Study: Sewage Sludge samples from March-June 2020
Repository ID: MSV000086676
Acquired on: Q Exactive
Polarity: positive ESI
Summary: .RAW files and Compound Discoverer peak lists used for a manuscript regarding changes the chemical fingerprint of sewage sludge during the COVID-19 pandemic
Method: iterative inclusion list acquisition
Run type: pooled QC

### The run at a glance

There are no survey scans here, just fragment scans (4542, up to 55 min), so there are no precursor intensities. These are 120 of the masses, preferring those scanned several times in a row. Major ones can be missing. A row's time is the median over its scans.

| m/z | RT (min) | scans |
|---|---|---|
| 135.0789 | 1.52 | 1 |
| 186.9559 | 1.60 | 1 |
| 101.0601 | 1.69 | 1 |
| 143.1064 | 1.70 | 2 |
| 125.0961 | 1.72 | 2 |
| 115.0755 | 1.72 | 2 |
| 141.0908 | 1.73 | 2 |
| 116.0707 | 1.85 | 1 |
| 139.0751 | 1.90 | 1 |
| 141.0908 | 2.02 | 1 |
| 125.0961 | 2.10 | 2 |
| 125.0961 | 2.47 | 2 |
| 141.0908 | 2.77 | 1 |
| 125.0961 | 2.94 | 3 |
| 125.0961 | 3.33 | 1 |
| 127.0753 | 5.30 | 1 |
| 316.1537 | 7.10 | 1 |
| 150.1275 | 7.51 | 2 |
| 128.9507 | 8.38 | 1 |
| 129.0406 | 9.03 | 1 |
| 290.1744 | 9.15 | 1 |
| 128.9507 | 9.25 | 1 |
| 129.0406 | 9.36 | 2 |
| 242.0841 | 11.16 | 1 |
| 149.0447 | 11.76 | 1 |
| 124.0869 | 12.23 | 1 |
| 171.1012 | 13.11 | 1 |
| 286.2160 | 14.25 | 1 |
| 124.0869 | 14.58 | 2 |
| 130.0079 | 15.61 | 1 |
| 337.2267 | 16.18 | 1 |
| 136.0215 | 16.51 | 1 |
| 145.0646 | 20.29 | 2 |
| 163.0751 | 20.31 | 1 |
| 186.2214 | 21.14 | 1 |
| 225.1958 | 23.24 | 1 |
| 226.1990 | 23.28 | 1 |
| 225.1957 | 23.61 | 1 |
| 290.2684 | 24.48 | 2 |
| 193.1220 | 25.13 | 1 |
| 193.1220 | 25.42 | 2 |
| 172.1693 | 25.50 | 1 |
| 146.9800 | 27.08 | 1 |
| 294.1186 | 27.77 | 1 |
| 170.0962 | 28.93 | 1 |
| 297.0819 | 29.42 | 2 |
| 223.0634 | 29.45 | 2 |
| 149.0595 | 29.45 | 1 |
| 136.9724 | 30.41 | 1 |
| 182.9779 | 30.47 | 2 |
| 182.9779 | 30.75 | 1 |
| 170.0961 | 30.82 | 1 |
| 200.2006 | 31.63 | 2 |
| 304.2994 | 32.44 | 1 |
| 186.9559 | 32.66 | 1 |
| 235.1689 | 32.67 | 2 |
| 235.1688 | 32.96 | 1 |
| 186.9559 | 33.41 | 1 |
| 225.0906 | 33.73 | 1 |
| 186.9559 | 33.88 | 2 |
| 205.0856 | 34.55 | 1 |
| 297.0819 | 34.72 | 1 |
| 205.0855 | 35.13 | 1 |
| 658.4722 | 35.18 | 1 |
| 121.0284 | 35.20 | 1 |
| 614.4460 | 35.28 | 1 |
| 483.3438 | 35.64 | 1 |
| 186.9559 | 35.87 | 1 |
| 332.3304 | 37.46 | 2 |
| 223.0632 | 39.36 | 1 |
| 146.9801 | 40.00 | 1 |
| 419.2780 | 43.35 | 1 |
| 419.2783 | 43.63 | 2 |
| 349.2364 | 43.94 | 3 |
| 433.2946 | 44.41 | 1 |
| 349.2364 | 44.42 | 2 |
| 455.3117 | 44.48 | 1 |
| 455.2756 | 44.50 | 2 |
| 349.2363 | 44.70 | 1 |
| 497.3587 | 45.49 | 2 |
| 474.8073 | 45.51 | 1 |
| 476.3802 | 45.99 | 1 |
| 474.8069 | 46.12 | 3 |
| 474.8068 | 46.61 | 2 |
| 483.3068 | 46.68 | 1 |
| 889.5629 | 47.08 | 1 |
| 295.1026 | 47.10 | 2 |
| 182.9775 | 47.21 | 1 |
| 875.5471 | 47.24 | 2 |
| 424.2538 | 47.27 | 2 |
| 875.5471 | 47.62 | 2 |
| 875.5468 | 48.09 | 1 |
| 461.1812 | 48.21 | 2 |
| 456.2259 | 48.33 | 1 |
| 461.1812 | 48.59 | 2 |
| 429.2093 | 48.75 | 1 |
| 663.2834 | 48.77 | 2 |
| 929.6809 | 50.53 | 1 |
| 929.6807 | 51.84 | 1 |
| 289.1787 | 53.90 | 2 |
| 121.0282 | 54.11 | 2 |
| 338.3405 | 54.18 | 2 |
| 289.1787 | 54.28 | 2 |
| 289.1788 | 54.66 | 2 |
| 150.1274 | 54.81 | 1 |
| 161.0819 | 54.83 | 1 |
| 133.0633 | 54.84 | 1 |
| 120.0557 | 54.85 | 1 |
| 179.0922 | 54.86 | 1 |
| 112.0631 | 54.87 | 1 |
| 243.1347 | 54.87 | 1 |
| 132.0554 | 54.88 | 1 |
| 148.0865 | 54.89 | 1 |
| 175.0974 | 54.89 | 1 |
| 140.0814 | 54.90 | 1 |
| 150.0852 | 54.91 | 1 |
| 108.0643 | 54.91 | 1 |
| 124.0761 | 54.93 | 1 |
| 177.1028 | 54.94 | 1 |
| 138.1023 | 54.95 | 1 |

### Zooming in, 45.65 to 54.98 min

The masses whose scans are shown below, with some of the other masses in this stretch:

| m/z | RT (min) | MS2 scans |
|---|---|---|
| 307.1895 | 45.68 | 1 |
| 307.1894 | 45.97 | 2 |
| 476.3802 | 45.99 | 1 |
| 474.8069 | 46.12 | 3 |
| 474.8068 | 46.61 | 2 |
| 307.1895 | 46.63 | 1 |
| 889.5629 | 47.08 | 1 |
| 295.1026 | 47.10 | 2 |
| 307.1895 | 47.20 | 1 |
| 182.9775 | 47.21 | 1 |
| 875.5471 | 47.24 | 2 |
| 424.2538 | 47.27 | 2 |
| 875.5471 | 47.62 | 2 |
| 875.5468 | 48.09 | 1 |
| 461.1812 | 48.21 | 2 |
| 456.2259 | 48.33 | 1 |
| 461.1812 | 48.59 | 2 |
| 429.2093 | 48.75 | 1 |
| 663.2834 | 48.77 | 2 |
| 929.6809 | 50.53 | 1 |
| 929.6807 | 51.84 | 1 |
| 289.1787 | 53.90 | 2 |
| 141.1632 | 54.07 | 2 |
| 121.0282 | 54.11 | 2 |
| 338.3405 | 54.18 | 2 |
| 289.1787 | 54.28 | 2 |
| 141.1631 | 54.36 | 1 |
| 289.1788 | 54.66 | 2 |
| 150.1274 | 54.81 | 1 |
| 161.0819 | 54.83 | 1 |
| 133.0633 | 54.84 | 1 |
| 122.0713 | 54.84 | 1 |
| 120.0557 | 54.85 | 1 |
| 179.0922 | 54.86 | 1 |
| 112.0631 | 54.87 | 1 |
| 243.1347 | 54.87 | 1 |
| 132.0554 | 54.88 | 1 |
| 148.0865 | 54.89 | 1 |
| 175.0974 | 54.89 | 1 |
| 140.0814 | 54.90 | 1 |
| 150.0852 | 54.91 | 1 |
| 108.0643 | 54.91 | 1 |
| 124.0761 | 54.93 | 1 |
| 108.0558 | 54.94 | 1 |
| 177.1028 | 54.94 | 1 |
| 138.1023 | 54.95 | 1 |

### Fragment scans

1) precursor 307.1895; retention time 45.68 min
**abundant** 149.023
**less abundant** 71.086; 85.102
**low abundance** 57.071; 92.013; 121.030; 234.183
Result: C18H27O4+; most likely C18H26O4 as [M+H]+. No structure assigned. Confidence 0.99. Likely class: Benzene and substituted derivatives.
Peak formulas, by exact mass: 57.071: C4H9+; 71.086: C5H11+; 85.102: C6H13+; 121.030: C7H5O2+ (loss of C11H22O2); 149.023: C8H5O3+ (loss of C10H22O)

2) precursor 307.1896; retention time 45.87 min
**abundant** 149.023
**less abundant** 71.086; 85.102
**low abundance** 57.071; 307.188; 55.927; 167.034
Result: C18H27O4+; most likely C18H26O4 as [M+H]+. No structure assigned. Confidence 0.97. Likely class: Benzene and substituted derivatives.
Peak formulas, by exact mass: 57.071: C4H9+; 71.086: C5H11+; 85.102: C6H13+; 149.023: C8H5O3+ (loss of C10H22O); 167.034: C8H7O4+ (loss of C10H20); 307.188: precursor

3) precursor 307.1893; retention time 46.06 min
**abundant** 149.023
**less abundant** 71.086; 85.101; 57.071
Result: C18H27O4+; most likely C18H26O4 as [M+H]+. No structure assigned. Confidence 0.99. Likely class: Benzene and substituted derivatives.
Peak formulas, by exact mass: 57.071: C4H9+; 71.086: C5H11+; 85.101: C6H13+; 149.023: C8H5O3+ (loss of C10H22O)

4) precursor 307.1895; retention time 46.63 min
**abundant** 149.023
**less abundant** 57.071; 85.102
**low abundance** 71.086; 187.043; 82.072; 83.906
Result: C18H27O4+; most likely C18H26O4 as [M+H]+. No structure assigned. Confidence 0.99. Likely class: Benzene and substituted derivatives.
Peak formulas, by exact mass: 57.071: C4H9+; 71.086: C5H11+; 85.102: C6H13+; 149.023: C8H5O3+ (loss of C10H22O)

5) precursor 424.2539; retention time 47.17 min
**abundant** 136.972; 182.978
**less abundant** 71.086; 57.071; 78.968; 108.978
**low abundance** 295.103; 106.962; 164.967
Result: C20H42NO4S2+; most likely C20H38O4S2 as [M+NH4]+. No structure assigned. Confidence 0.93.
Peak formulas, by exact mass: 57.071: C4H9+; 71.086: C5H11+; 78.968: CH3S2+; 106.962: C2H3OS2+; 108.978: C2H5OS2+; 136.972: C3H5O2S2+; 164.967: C4H5O3S2+; 182.978: C4H7O4S2+; 295.103: C12H23O4S2+ (loss of C8H19N)
Ranked candidates for C20H38O4S2 [M+NH4]+: 0.21 CCCCC(CC)COC(=O)CSSCC(=O)OCC(CC)CCCC; 0.07 CC(C)CCCCCOC(=O)CSSCC(=O)OCCCCCC(C)C; 0.04 octyl 2-[(2-octoxy-2-oxoethyl)disulfanyl]acetate, CCCCCCCCOC(=O)CSSCC(=O)OCCCCCCCC; 0.04 CCCCCC(CC)OC(=O)CSSCC(=O)OC(CC)CCCCC; 0.64 not listed

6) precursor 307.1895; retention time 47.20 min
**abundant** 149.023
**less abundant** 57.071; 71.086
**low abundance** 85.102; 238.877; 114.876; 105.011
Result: C18H27O4+; most likely C18H26O4 as [M+H]+. No structure assigned. Confidence 0.98. Likely class: Benzene and substituted derivatives.
Peak formulas, by exact mass: 57.071: C4H9+; 71.086: C5H11+; 85.102: C6H13+; 149.023: C8H5O3+ (loss of C10H22O)

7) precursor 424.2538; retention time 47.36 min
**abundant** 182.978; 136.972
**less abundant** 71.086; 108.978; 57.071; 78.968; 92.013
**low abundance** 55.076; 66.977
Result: C20H42NO4S2+; most likely C20H38O4S2 as [M+NH4]+. No structure assigned. Confidence 0.93.
Peak formulas, by exact mass: 57.071: C4H9+; 71.086: C5H11+; 78.968: CH3S2+; 108.978: C2H5OS2+; 136.972: C3H5O2S2+; 182.978: C4H7O4S2+
Ranked candidates for C20H38O4S2 [M+NH4]+: 0.21 CCCCC(CC)COC(=O)CSSCC(=O)OCC(CC)CCCC; 0.07 CC(C)CCCCCOC(=O)CSSCC(=O)OCCCCCC(C)C; 0.04 octyl 2-[(2-octoxy-2-oxoethyl)disulfanyl]acetate, CCCCCCCCOC(=O)CSSCC(=O)OCCCCCCCC; 0.04 CCCCCC(CC)OC(=O)CSSCC(=O)OC(CC)CCCCC; 0.64 not listed

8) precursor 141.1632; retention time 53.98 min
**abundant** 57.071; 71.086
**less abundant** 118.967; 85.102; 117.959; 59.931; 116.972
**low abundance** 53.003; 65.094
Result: Composition C10H21+; not identified further. Confidence 0.99.
Peak formulas, by exact mass: 57.071: C4H9+ (loss of C6H12); 71.086: C5H11+ (loss of C5H10); 85.102: C6H13+ (loss of C4H8)

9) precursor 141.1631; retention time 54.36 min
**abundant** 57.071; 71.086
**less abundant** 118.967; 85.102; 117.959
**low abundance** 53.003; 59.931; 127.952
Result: Composition C10H21+; not identified further. Confidence 0.99.
Peak formulas, by exact mass: 57.071: C4H9+ (loss of C6H12); 71.086: C5H11+ (loss of C5H10); 85.102: C6H13+ (loss of C4H8)

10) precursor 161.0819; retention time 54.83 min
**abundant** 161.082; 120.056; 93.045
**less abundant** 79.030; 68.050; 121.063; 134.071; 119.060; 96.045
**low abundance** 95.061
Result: Composition C8H9N4+; not identified further. Confidence 1.00.
Peak formulas, by exact mass: 68.050: C4H6N+ (loss of C4H3N3); 79.030: C4H3N2+ (loss of C4H6N2); 93.045: C5H5N2+ (loss of C3H4N2); 95.061: C5H7N2+ (loss of C3H2N2); 119.060: C7H7N2+ (loss of CH2N2); 120.056: C6H6N3+ (loss of C2H3N); 121.063: C6H7N3+•; 134.071: C7H8N3+ (loss of HCN); 161.082: precursor

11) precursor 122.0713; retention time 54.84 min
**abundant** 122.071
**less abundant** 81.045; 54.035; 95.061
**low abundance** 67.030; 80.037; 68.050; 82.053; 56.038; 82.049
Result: Composition C6H8N3+; not identified further. Confidence 1.00.
Peak formulas, by exact mass: 54.035: C3H4N+ (loss of C3H4N2); 67.030: C3H3N2+ (loss of C3H5N); 68.050: C4H6N+ (loss of C2H2N2); 80.037: C4H4N2+•; 81.045: C4H5N2+ (loss of C2H3N); 95.061: C5H7N2+ (loss of HCN); 122.071: precursor

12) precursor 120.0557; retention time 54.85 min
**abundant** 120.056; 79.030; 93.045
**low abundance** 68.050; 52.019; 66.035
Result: Composition C6H6N3+; not identified further. Confidence 1.00.
Peak formulas, by exact mass: 52.019: C3H2N+ (loss of C3H4N2); 66.035: C4H4N+ (loss of C2H2N2); 79.030: C4H3N2+ (loss of C2H3N); 93.045: C5H5N2+ (loss of HCN); 120.056: precursor

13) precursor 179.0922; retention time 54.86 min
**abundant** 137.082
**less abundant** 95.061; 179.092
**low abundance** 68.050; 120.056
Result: C8H11N4O+; most likely C8H10N4O as [M+H]+. No structure assigned. Confidence 0.91.
Peak formulas, by exact mass: 68.050: C4H6N+ (loss of C4H5N3O); 95.061: C5H7N2+ (loss of C3H4N2O); 120.056: C6H6N3+ (loss of C2H5NO); 137.082: C6H9N4+ (loss of C2H2O); 179.092: precursor

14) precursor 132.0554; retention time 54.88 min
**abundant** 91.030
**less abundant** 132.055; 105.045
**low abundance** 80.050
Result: Composition C7H6N3+; not identified further. Confidence 1.00.
Peak formulas, by exact mass: 91.030: C5H3N2+ (loss of C2H3N); 105.045: C6H5N2+ (loss of HCN); 132.055: precursor

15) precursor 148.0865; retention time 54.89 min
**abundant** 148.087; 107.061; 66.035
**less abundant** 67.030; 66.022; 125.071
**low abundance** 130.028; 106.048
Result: Composition C8H10N3+; not identified further. Confidence 1.00.
Peak formulas, by exact mass: 66.022: C3H2N2+•; 66.035: C4H4N+ (loss of C4H6N2); 67.030: C3H3N2+ (loss of C5H7N); 107.061: C6H7N2+ (loss of C2H3N); 148.087: precursor

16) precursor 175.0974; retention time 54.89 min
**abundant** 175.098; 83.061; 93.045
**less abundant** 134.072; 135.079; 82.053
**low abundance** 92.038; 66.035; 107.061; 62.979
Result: Composition C9H11N4+; not identified further. Confidence 1.00.
Peak formulas, by exact mass: 66.035: C4H4N+ (loss of C5H7N3); 83.061: C4H7N2+ (loss of C5H4N2); 92.038: C5H4N2+•; 93.045: C5H5N2+ (loss of C4H6N2); 107.061: C6H7N2+ (loss of C3H4N2); 134.072: C7H8N3+ (loss of C2H3N); 135.079: C7H9N3+•; 175.098: precursor

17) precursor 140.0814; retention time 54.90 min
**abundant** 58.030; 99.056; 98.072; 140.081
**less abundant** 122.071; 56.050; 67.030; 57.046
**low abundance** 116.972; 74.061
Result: Composition C6H10N3O+; not identified further. Confidence 1.00.
Peak formulas, by exact mass: 56.050: C3H6N+ (loss of C3H4N2O); 57.046: C2H5N2+ (loss of C4H5NO); 58.030: C2H4NO+ (loss of C4H6N2); 67.030: C3H3N2+ (loss of C3H7NO); 74.061: C3H8NO+ (loss of C3H2N2); 98.072: C4H8N3+ (loss of C2H2O); 99.056: C4H7N2O+ (loss of C2H3N); 122.071: C6H8N3+ (loss of H2O); 140.081: precursor

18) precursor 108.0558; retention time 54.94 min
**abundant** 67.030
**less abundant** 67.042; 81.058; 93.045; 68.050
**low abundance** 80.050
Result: Composition C5H6N3+; not identified further. Confidence 0.97.
Peak formulas, by exact mass: 67.030: C3H3N2+ (loss of C2H3N); 68.050: C4H6N+ (loss of CN2)

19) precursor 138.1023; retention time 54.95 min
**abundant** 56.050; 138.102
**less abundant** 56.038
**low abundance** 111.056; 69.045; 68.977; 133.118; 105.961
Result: Composition C7H12N3+; not identified further. Confidence 0.99.
Peak formulas, by exact mass: 56.050: C3H6N+ (loss of C4H6N2); 69.045: C3H5N2+ (loss of C4H7N); 138.102: precursor

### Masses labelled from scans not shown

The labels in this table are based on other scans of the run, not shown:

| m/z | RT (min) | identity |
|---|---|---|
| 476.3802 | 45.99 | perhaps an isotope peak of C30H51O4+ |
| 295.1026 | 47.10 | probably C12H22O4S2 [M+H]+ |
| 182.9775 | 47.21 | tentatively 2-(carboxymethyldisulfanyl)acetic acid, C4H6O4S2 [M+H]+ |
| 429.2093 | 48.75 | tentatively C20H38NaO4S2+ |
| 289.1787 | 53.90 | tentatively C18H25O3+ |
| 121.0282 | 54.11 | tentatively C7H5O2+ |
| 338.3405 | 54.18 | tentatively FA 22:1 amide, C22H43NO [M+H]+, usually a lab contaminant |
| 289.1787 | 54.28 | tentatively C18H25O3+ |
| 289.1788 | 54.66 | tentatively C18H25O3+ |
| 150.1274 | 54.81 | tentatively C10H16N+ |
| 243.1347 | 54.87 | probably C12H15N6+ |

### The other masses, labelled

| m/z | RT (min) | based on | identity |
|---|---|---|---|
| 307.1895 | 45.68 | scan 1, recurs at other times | probably C18H26O4 [M+H]+ (perhaps background, or a peak's tail) |
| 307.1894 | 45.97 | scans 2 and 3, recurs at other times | probably C18H26O4 [M+H]+ (perhaps background, or a peak's tail) |
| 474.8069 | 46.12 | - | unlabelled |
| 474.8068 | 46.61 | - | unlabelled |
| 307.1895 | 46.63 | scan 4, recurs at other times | probably C18H26O4 [M+H]+ (perhaps background, or a peak's tail) |
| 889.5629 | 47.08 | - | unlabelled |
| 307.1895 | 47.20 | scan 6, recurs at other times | probably C18H26O4 [M+H]+ (perhaps background, or a peak's tail) |
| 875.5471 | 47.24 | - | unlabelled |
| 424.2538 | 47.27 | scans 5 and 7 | probably C20H38O4S2 [M+NH4]+ |
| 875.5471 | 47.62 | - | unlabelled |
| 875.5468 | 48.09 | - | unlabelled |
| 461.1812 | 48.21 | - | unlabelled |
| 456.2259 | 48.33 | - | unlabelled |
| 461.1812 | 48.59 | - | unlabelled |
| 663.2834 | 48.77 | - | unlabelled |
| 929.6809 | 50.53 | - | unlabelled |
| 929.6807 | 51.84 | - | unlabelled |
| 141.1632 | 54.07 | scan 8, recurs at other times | C10H21+ (perhaps background, or a peak's tail) |
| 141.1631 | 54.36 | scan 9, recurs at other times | C10H21+ (perhaps background, or a peak's tail) |
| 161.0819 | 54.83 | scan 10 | C8H9N4+ |
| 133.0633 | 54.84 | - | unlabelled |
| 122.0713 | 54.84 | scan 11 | C6H8N3+ |
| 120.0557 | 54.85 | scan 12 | C6H6N3+ |
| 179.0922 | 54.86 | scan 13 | probably C8H10N4O [M+H]+ |
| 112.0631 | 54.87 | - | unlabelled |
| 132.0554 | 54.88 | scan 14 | C7H6N3+ |
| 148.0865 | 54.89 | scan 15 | C8H10N3+ |
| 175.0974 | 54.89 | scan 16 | C9H11N4+ |
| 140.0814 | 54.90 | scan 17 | C6H10N3O+ |
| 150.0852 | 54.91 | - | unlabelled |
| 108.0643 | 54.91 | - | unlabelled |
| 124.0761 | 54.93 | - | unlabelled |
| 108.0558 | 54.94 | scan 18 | C5H6N3+ |
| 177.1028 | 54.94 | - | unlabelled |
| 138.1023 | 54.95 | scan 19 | C7H12N3+ |